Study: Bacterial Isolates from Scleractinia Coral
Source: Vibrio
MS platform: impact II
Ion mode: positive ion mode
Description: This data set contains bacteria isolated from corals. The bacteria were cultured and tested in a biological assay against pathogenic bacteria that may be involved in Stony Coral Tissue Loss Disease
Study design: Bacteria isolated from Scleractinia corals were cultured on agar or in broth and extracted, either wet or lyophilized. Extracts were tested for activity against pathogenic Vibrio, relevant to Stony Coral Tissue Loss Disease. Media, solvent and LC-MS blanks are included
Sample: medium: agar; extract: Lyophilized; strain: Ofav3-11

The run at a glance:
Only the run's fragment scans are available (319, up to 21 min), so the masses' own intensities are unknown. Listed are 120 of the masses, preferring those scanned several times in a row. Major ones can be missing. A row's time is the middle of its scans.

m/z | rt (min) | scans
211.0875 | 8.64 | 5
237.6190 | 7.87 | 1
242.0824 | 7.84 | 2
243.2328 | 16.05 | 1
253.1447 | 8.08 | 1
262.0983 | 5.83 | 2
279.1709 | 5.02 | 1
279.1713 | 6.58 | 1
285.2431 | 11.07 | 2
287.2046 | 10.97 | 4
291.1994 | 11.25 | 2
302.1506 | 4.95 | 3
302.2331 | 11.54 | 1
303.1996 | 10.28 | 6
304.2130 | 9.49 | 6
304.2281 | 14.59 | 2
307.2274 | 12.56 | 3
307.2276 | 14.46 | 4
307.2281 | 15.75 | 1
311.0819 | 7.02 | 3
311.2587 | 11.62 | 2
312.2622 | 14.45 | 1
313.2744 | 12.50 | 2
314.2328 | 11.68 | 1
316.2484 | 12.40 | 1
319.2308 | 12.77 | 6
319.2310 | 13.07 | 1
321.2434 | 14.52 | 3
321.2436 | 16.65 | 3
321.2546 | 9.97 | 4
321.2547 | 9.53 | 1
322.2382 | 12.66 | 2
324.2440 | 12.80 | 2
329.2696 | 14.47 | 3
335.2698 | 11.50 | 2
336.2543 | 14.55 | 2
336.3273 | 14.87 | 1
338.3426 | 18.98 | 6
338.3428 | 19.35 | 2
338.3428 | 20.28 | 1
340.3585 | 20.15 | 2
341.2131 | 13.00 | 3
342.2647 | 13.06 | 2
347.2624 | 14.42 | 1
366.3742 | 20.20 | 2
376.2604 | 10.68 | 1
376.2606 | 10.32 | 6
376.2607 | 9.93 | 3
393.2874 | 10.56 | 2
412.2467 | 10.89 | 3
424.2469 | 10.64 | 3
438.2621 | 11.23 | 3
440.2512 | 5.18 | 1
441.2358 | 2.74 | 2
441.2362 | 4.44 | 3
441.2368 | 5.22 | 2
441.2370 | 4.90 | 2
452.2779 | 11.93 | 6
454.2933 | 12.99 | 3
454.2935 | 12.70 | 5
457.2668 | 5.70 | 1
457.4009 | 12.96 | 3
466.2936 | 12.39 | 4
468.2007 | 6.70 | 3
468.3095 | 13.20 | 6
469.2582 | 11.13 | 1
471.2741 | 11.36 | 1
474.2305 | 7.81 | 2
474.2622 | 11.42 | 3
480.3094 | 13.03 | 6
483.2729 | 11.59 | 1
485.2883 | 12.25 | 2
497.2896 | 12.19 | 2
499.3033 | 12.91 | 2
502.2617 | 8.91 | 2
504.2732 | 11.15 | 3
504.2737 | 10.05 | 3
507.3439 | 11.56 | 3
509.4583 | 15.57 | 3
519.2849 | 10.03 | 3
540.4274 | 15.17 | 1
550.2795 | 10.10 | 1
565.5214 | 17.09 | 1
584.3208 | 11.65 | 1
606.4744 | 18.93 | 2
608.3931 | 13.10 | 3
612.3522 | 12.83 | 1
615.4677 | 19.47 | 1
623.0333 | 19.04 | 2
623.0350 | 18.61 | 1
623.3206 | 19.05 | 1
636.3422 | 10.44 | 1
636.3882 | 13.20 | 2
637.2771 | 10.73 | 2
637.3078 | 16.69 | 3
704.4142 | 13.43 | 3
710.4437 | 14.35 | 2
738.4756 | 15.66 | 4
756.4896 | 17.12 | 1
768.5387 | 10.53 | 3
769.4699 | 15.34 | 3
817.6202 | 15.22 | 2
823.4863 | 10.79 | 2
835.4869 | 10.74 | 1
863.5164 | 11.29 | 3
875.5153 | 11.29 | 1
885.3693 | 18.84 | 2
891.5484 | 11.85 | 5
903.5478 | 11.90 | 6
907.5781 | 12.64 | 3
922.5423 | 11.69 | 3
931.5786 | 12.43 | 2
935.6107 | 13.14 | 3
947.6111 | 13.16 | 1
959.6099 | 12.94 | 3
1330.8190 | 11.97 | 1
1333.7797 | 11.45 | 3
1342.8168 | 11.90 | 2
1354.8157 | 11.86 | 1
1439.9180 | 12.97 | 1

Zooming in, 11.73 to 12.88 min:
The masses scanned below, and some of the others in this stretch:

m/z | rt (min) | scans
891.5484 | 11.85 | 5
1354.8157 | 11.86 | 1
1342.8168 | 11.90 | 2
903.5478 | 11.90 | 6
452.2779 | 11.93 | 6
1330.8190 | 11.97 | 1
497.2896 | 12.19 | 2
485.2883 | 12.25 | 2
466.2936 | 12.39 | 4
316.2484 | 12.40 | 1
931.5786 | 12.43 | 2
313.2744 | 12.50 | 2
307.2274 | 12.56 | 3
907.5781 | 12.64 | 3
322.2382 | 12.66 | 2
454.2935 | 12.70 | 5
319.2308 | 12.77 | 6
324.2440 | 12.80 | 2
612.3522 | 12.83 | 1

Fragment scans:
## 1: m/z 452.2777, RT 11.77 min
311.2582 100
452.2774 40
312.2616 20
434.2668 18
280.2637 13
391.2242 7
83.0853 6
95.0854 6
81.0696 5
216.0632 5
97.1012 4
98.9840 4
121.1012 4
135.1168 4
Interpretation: LPE 16:1, C21H42NO7P, [M+H]+; lysophosphatidylethanolamine by its class-specific fragments.
Annotated peaks:
m/z 81.0696 C6H9+
m/z 83.0853 C6H11+
m/z 95.0854 C7H11+
m/z 97.1012 C7H13+
m/z 98.9840 H4O4P+
m/z 121.1012 C9H13+
m/z 216.0632 C5H15NO6P+
m/z 280.2637 C18H34NO+
m/z 311.2582 C19H35O3+
m/z 391.2242 C19H36O6P+
m/z 434.2668 C21H41NO6P+
m/z 452.2774 C21H43NO7P+ precursor

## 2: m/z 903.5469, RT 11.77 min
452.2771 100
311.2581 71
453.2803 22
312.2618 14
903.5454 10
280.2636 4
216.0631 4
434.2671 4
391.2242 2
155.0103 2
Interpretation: Comes out with scan 1, and the two masses fit one molecule, C21H42NO7P, as [M+H]+ there and [2M+H]+ here. That would make the ion C42H85N2O14P2+.
Annotated peaks:
m/z 216.0631 C5H15NO6P+
m/z 280.2636 C18H34NO+
m/z 311.2581 C19H35O3+
m/z 452.2771 C21H43NO7P+
m/z 903.5454 C42H85N2O14P2+ precursor

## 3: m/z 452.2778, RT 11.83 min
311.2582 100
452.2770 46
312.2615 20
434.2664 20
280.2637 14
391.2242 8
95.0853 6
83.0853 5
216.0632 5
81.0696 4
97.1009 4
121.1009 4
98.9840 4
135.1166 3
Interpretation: Level 3: LPE 16:1 | C21H42NO7P | [M+H]+.
Annotated peaks:
m/z 81.0696 C6H9+
m/z 83.0853 C6H11+
m/z 95.0853 C7H11+
m/z 97.1009 C7H13+
m/z 98.9840 H4O4P+
m/z 121.1009 C9H13+
m/z 216.0632 C5H15NO6P+
m/z 280.2637 C18H34NO+
m/z 311.2582 C19H35O3+
m/z 391.2242 C19H36O6P+
m/z 434.2664 C21H41NO6P+
m/z 452.2770 C21H43NO7P+ precursor

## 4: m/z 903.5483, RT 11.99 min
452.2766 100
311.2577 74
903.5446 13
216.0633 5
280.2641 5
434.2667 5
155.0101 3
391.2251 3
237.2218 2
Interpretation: This mass peaks at the same time as that of scan 1, and the two masses fit one molecule, C21H42NO7P, as [M+H]+ there and [2M+H]+ here. The ion is then C42H85N2O14P2+.
Annotated peaks:
m/z 216.0633 C5H15NO6P+
m/z 280.2641 C18H34NO+
m/z 311.2577 C19H35O3+
m/z 434.2667 C21H41NO6P+
m/z 452.2766 C21H43NO7P+
m/z 903.5446 C42H85N2O14P2+ precursor

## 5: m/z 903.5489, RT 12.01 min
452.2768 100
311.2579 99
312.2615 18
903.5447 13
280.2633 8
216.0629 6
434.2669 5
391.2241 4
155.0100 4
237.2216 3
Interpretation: This mass peaks at the same time as that of scan 1, and the two masses fit one molecule, C21H42NO7P, as [M+H]+ there and [2M+H]+ here. That would make the ion C42H85N2O14P2+.
Annotated peaks:
m/z 216.0629 C5H15NO6P+
m/z 280.2633 C18H34NO+
m/z 311.2579 C19H35O3+
m/z 391.2241 C19H36O6P+
m/z 452.2768 C21H43NO7P+
m/z 903.5447 C42H85N2O14P2+ precursor

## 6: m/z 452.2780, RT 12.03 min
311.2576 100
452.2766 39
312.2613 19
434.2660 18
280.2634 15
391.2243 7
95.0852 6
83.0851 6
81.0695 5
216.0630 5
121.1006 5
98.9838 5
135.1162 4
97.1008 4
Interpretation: Level 3: LPE 16:1 | C21H42NO7P | [M+H]+.
Annotated peaks:
m/z 81.0695 C6H9+
m/z 83.0851 C6H11+
m/z 95.0852 C7H11+
m/z 97.1008 C7H13+
m/z 98.9838 H4O4P+
m/z 121.1006 C9H13+
m/z 135.1162 C10H15+
m/z 216.0630 C5H15NO6P+
m/z 280.2634 C18H34NO+
m/z 311.2576 C19H35O3+
m/z 391.2243 C19H36O6P+
m/z 434.2660 C21H41NO6P+
m/z 452.2766 C21H43NO7P+ precursor

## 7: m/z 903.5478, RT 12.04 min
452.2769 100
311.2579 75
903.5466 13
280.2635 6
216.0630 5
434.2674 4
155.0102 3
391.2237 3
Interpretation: This mass peaks at the same time as that of scan 1, and the two masses fit one molecule, C21H42NO7P, as [M+H]+ there and [2M+H]+ here. That would make the ion C42H85N2O14P2+.
Annotated peaks:
m/z 216.0630 C5H15NO6P+
m/z 280.2635 C18H34NO+
m/z 311.2579 C19H35O3+
m/z 452.2769 C21H43NO7P+
m/z 903.5466 C42H85N2O14P2+ precursor

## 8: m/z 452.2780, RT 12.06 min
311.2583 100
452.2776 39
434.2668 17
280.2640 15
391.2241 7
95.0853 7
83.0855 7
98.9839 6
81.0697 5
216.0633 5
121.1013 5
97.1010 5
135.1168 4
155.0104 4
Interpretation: Lipid: LPE 16:1 (C21H42NO7P, [M+H]+). The chain is known only by its carbons and double bonds.
Annotated peaks:
m/z 81.0697 C6H9+
m/z 83.0855 C6H11+
m/z 95.0853 C7H11+
m/z 97.1010 C7H13+
m/z 98.9839 H4O4P+
m/z 121.1013 C9H13+
m/z 135.1168 C10H15+
m/z 216.0633 C5H15NO6P+
m/z 280.2640 C18H34NO+
m/z 311.2583 C19H35O3+
m/z 391.2241 C19H36O6P+
m/z 434.2668 C21H41NO6P+
m/z 452.2776 C21H43NO7P+ precursor

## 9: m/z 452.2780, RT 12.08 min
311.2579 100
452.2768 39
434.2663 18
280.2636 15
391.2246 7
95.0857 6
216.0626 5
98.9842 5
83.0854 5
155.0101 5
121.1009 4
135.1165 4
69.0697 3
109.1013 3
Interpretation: Level 3: LPE 16:1 | C21H42NO7P | [M+H]+. The chain is known only by its carbons and double bonds.
Annotated peaks:
m/z 83.0854 C6H11+
m/z 95.0857 C7H11+
m/z 98.9842 H4O4P+
m/z 121.1009 C9H13+
m/z 135.1165 C10H15+
m/z 155.0101 C3H8O5P+
m/z 216.0626 C5H15NO6P+
m/z 280.2636 C18H34NO+
m/z 311.2579 C19H35O3+
m/z 391.2246 C19H36O6P+
m/z 434.2663 C21H41NO6P+
m/z 452.2768 C21H43NO7P+ precursor

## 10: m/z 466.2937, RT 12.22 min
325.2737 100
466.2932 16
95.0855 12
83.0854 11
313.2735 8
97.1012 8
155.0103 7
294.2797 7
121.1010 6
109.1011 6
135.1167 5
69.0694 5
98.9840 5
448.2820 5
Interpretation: Level 3: LPE 17:1 | C22H44NO7P | [M+H]+.
Annotated peaks:
m/z 69.0694 C5H9+
m/z 83.0854 C6H11+
m/z 95.0855 C7H11+
m/z 97.1012 C7H13+
m/z 98.9840 H4O4P+
m/z 109.1011 C8H13+
m/z 121.1010 C9H13+
m/z 135.1167 C10H15+
m/z 155.0103 C3H8O5P+
m/z 294.2797 C19H36NO+
m/z 313.2735 C19H37O3+
m/z 325.2737 C20H37O3+
m/z 448.2820 C22H43NO6P+
m/z 466.2932 C22H45NO7P+ precursor

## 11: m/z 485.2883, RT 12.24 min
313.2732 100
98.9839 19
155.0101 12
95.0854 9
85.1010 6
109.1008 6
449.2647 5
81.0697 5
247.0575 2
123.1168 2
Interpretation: Probably LPG 16:0, C22H45O9P, as [M+H]+. (p = 0.70).
Annotated peaks:
m/z 81.0697 C6H9+
m/z 85.1010 C6H13+
m/z 95.0854 C7H11+
m/z 98.9839 H4O4P+
m/z 109.1008 C8H13+
m/z 155.0101 C3H8O5P+
m/z 313.2732 C19H37O3+
m/z 449.2647 C22H42O7P+

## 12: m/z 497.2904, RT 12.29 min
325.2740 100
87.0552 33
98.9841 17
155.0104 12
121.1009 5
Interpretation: Fragments with one fitting formula: 121.1009 C9H13+, 87.0552 C3H7N2O+. No formula scored well. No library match.

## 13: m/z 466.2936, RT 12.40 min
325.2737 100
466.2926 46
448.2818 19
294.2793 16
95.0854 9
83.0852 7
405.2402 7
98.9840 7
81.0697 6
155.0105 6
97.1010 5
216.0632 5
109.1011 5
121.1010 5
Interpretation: lysophosphatidylethanolamine; LPE 17:1; C22H44NO7P; [M+H]+.
Annotated peaks:
m/z 81.0697 C6H9+
m/z 83.0852 C6H11+
m/z 95.0854 C7H11+
m/z 97.1010 C7H13+
m/z 98.9840 H4O4P+
m/z 109.1011 C8H13+
m/z 121.1010 C9H13+
m/z 155.0105 C3H8O5P+
m/z 216.0632 C5H15NO6P+
m/z 294.2793 C19H36NO+
m/z 325.2737 C20H37O3+
m/z 405.2402 C20H38O6P+
m/z 448.2818 C22H43NO6P+
m/z 466.2926 C22H45NO7P+ precursor

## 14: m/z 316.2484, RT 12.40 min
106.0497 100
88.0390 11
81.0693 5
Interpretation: Ion formula C17H34NO4+; adduct and structure open. (p = 1.00). Likely class: Carboxylic acids and derivatives.
Annotated peaks:
m/z 81.0693 C6H9+
m/z 88.0390 C3H6NO2+
m/z 106.0497 C3H8NO3+

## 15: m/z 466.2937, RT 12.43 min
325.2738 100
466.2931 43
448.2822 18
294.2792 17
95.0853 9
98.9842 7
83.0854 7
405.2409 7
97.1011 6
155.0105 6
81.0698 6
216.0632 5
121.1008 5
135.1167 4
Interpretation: [M+H]+ of LPE 17:1, C22H44NO7P (rule-based lipid annotation).
Annotated peaks:
m/z 81.0698 C6H9+
m/z 83.0854 C6H11+
m/z 95.0853 C7H11+
m/z 97.1011 C7H13+
m/z 98.9842 H4O4P+
m/z 121.1008 C9H13+
m/z 135.1167 C10H15+
m/z 155.0105 C3H8O5P+
m/z 216.0632 C5H15NO6P+
m/z 294.2792 C19H36NO+
m/z 325.2738 C20H37O3+
m/z 405.2409 C20H38O6P+
m/z 448.2822 C22H43NO6P+
m/z 466.2931 C22H45NO7P+ precursor

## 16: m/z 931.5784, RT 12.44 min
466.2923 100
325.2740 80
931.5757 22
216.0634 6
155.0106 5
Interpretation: This mass peaks at the same time as that of scan 10, and together they fit one molecule, C22H44NO7P, as [M+H]+ there and [2M+H]+ here. The ion is then C44H89N2O14P2+.
Annotated peaks:
m/z 155.0106 C3H8O5P+
m/z 216.0634 C5H15NO6P+
m/z 325.2740 C20H37O3+
m/z 466.2923 C22H45NO7P+
m/z 931.5757 C44H89N2O14P2+ precursor

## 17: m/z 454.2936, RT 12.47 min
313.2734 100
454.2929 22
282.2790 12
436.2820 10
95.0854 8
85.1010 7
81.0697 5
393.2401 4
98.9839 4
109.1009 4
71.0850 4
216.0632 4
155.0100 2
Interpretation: LPE 16:0, C21H44NO7P, [M+H]+; lysophosphatidylethanolamine by its class-specific fragments.
Annotated peaks:
m/z 81.0697 C6H9+
m/z 85.1010 C6H13+
m/z 95.0854 C7H11+
m/z 98.9839 H4O4P+
m/z 109.1009 C8H13+
m/z 282.2790 C18H36NO+
m/z 313.2734 C19H37O3+
m/z 393.2401 C19H38O6P+
m/z 436.2820 C21H43NO6P+
m/z 454.2929 C21H45NO7P+ precursor

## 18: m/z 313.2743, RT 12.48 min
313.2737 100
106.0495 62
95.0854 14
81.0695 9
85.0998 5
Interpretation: Best ion formula, uncertain: C19H37O3+.

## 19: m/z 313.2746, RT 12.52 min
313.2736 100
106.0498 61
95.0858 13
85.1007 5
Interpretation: Best ion formula, uncertain: C19H37O3+.

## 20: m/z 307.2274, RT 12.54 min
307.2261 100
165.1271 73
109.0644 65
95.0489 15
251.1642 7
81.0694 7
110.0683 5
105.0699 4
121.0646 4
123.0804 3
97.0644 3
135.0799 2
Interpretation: Ion formula C19H31O3+; adduct and structure open. (p = 1.00).
Annotated peaks:
m/z 81.0694 C6H9+
m/z 95.0489 C6H7O+
m/z 105.0699 C8H9+
m/z 109.0644 C7H9O+
m/z 121.0646 C8H9O+
m/z 123.0804 C8H11O+
m/z 165.1271 C11H17O+
m/z 251.1642 C15H23O3+
m/z 307.2261 C19H31O3+ precursor

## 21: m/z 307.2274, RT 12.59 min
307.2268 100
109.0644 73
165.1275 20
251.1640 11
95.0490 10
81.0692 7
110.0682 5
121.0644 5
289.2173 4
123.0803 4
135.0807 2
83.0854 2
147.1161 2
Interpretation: Ion formula C19H31O3+; adduct and structure open. (p = 1.00).
Annotated peaks:
m/z 81.0692 C6H9+
m/z 95.0490 C6H7O+
m/z 109.0644 C7H9O+
m/z 121.0644 C8H9O+
m/z 123.0803 C8H11O+
m/z 165.1275 C11H17O+
m/z 251.1640 C15H23O3+
m/z 307.2268 C19H31O3+ precursor

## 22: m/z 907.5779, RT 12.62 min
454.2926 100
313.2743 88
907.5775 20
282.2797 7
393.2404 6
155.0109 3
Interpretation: Appears at about the same time as scan 17, and the two masses fit one molecule, C21H44NO7P, as [M+H]+ there and [2M+H]+ here. So this ion is probably C42H89N2O14P2+.
Annotated peaks:
m/z 282.2797 C18H36NO+
m/z 313.2743 C19H37O3+
m/z 393.2404 C19H38O6P+
m/z 454.2926 C21H45NO7P+
m/z 907.5775 C42H89N2O14P2+ precursor

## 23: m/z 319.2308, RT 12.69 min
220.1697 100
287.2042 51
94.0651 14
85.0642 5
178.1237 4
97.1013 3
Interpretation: Losses from the precursor: CH4O to 287.2042. Fragments with one fitting formula: 94.0651 C6H8N+. No formula scored well. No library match.

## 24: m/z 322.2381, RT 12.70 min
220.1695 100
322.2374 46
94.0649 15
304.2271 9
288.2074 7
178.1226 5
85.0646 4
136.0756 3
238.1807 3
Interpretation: Ion formula C19H32NO3+; adduct and structure open. (p = 0.98).
Annotated peaks:
m/z 85.0646 C5H9O+
m/z 94.0649 C6H8N+
m/z 178.1226 C11H16NO+
m/z 220.1695 C14H22NO+
m/z 304.2271 C19H30NO2+
m/z 322.2374 C19H32NO3+ precursor

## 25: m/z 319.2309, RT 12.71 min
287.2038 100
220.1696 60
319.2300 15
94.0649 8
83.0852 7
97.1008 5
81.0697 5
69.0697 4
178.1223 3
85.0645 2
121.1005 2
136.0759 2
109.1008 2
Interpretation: Losses from the precursor: CH4O to 287.2038. Fragments with one fitting formula: 97.1008 C7H13+, 94.0649 C6H8N+, 83.0852 C6H11+. No formula scored well. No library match.

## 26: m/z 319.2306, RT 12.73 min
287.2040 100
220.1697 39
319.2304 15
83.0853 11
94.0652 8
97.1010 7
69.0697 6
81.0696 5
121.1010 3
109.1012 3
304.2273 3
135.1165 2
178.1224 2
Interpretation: Losses from the precursor: CH4O to 287.2040. Fragments with one fitting formula: 97.1010 C7H13+, 94.0652 C6H8N+, 83.0853 C6H11+, 81.0696 C6H9+, 69.0697 C5H9+. No formula scored well. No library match.

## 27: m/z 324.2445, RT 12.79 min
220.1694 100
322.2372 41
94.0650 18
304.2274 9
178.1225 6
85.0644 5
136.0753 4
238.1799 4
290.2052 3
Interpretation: Fragments with one fitting formula: 94.0650 C6H8N+, 85.0644 C5H9O+. No formula scored well. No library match.

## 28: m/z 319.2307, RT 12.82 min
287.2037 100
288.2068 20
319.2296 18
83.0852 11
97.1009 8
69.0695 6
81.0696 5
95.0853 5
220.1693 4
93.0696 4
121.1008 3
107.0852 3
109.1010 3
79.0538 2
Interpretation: Losses from the precursor: CH4O to 287.2037. Candidate ion formulas, none certain: C17H35O3S+ 0.88. The first would be C17H34O3S as [M+H]+. If C17H35O3S+: fragment formulas: 287.2037 C16H31O2S+, 97.1009 C7H13+, 95.0853 C7H11+, 83.0852 C6H11+, 81.0696 C6H9+, 69.0695 C5H9+. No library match.

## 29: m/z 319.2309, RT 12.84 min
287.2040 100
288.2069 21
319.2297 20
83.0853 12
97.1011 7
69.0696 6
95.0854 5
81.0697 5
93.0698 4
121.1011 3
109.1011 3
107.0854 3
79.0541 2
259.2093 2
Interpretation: Losses from the precursor: CH4O to 287.2040. Candidate ion formulas, none certain: C17H35O3S+ 0.87. The first would be C17H34O3S as [M+H]+. If C17H35O3S+: assigned ions: 287.2040 C16H31O2S+, 97.1011 C7H13+, 95.0854 C7H11+, 83.0853 C6H11+, 81.0697 C6H9+, 69.0696 C5H9+. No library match.

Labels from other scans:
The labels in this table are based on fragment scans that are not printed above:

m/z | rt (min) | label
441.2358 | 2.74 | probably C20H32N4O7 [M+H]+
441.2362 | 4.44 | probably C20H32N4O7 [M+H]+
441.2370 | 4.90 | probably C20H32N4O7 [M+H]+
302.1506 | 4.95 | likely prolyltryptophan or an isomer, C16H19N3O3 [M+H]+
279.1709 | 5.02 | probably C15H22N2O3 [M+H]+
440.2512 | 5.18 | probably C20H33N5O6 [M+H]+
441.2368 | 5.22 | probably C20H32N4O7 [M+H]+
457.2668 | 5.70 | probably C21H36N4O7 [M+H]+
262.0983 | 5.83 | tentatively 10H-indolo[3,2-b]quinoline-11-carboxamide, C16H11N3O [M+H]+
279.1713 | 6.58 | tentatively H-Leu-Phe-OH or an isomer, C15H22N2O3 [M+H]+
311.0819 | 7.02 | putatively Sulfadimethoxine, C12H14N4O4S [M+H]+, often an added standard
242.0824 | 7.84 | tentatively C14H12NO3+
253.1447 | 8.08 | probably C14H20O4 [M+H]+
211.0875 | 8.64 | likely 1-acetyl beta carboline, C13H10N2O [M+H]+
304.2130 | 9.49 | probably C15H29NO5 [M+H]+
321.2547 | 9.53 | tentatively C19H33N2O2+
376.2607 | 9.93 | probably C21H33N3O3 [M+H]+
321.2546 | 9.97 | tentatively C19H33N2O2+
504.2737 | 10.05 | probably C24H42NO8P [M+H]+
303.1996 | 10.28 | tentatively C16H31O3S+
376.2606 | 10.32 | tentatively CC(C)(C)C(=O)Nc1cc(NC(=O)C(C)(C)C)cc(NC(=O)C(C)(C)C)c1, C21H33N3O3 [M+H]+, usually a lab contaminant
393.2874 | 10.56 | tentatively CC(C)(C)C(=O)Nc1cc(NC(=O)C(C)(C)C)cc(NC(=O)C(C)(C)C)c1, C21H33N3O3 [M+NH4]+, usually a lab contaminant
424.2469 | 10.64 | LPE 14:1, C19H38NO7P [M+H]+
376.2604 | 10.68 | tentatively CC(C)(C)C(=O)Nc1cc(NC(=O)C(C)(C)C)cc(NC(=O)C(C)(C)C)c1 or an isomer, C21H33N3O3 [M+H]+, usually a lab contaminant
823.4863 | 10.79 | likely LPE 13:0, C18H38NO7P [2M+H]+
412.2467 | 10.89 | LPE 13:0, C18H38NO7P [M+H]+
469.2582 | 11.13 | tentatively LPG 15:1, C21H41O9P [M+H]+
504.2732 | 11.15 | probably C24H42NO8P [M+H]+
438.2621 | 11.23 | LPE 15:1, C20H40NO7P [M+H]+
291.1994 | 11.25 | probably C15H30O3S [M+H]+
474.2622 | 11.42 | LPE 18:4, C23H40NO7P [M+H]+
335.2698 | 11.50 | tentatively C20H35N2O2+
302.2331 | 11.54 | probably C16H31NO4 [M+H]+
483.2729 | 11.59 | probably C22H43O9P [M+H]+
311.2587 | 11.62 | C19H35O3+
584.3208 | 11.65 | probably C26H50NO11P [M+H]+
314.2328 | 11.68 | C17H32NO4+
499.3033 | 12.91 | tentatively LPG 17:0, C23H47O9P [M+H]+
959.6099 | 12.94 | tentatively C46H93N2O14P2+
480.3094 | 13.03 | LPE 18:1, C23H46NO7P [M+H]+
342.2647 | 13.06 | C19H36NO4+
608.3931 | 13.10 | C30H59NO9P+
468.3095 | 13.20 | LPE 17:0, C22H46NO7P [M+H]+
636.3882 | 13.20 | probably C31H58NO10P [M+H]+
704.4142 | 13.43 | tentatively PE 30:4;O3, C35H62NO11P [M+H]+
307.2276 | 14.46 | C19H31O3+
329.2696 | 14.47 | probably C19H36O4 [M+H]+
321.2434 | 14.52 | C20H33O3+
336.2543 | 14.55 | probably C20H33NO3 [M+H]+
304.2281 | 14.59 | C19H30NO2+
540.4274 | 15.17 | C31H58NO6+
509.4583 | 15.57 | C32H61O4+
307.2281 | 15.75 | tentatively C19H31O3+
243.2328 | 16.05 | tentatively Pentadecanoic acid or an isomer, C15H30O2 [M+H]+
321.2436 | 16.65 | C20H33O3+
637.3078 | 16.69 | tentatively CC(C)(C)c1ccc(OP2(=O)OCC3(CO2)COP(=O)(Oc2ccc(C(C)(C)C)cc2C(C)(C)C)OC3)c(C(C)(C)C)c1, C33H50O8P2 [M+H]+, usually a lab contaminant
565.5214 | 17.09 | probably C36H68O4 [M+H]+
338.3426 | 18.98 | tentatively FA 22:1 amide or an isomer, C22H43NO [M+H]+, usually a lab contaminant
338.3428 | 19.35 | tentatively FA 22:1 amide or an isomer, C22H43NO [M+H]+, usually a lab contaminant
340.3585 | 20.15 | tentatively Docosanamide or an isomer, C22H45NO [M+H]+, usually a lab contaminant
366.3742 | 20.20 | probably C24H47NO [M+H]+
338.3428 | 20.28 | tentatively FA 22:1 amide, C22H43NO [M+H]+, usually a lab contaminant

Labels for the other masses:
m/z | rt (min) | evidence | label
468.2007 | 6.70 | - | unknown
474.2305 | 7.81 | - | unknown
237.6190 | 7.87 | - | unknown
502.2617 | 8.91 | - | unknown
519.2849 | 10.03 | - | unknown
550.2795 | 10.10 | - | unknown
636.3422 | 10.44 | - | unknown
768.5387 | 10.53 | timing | probably [2M+NH4]+ of the molecule that gives 393.2874 (C21H33N3O3), usually a lab contaminant
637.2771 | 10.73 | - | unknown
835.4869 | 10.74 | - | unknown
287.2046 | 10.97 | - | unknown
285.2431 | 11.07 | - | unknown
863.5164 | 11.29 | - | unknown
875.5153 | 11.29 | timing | probably [2M+H]+ of the molecule that gives 438.2621 (LPE 15:1)
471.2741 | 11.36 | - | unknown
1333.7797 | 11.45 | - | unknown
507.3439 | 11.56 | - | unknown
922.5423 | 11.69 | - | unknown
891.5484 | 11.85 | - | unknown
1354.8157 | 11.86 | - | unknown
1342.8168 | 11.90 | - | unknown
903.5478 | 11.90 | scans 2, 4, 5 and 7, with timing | probably [2M+H]+ of the molecule that gives 452.2779 (LPE 16:1)
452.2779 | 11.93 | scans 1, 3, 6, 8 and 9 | LPE 16:1, C21H42NO7P [M+H]+
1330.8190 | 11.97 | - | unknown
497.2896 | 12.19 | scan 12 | unknown
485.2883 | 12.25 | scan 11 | likely LPG 16:0, C22H45O9P [M+H]+
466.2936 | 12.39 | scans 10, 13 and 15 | LPE 17:1, C22H44NO7P [M+H]+
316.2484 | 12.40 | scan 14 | C17H34NO4+
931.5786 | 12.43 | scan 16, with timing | probably [2M+H]+ of the molecule that gives 466.2936 (LPE 17:1)
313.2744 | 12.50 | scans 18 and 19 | tentatively C19H37O3+
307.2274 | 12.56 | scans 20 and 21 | C19H31O3+
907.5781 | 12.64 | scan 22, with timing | probably [2M+H]+ of the molecule that gives 454.2935 (LPE 16:0)
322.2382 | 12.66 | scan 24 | C19H32NO3+
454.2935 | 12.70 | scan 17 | LPE 16:0, C21H44NO7P [M+H]+
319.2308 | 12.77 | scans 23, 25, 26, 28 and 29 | unknown
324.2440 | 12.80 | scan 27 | unknown
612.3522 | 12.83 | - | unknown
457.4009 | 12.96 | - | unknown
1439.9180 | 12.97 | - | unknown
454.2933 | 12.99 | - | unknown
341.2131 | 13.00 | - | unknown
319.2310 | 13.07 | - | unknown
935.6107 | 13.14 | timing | probably [2M+H]+ of the molecule that gives 468.3095 (LPE 17:0)
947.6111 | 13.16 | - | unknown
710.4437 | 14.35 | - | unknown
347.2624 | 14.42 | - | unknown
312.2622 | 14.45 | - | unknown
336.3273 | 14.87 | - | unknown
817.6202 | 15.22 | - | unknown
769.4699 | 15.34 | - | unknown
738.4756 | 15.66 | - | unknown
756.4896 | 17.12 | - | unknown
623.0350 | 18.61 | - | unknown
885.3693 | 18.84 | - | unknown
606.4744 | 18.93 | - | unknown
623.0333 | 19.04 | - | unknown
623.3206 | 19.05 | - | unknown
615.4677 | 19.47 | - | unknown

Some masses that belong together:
- At 10.56 min, 2 masses probably come from one molecule, tentatively CC(C)(C)C(=O)Nc1cc(NC(=O)C(C)(C)C)cc(NC(=O)C(C)(C)C)c1 (C21H33N3O3), usually a lab contaminant: 393.2874 [M+NH4]+ and 768.5387 [2M+NH4]+.
- At 11.23 min, 2 masses probably come from one molecule, LPE 15:1 (C20H40NO7P): 438.2621 [M+H]+ and 875.5153 [2M+H]+.
- At 11.93 min, 2 masses probably come from one molecule, LPE 16:1 (C21H42NO7P): 452.2779 [M+H]+ and 903.5478 [2M+H]+.
- At 12.39 min, 2 masses probably come from one molecule, LPE 17:1 (C22H44NO7P): 466.2936 [M+H]+ and 931.5786 [2M+H]+.
- At 12.70 min, 2 masses probably come from one molecule, LPE 16:0 (C21H44NO7P): 454.2935 [M+H]+ and 907.5781 [2M+H]+.
- At 13.20 min, 2 masses probably come from one molecule, LPE 17:0 (C22H46NO7P): 468.3095 [M+H]+ and 935.6107 [2M+H]+.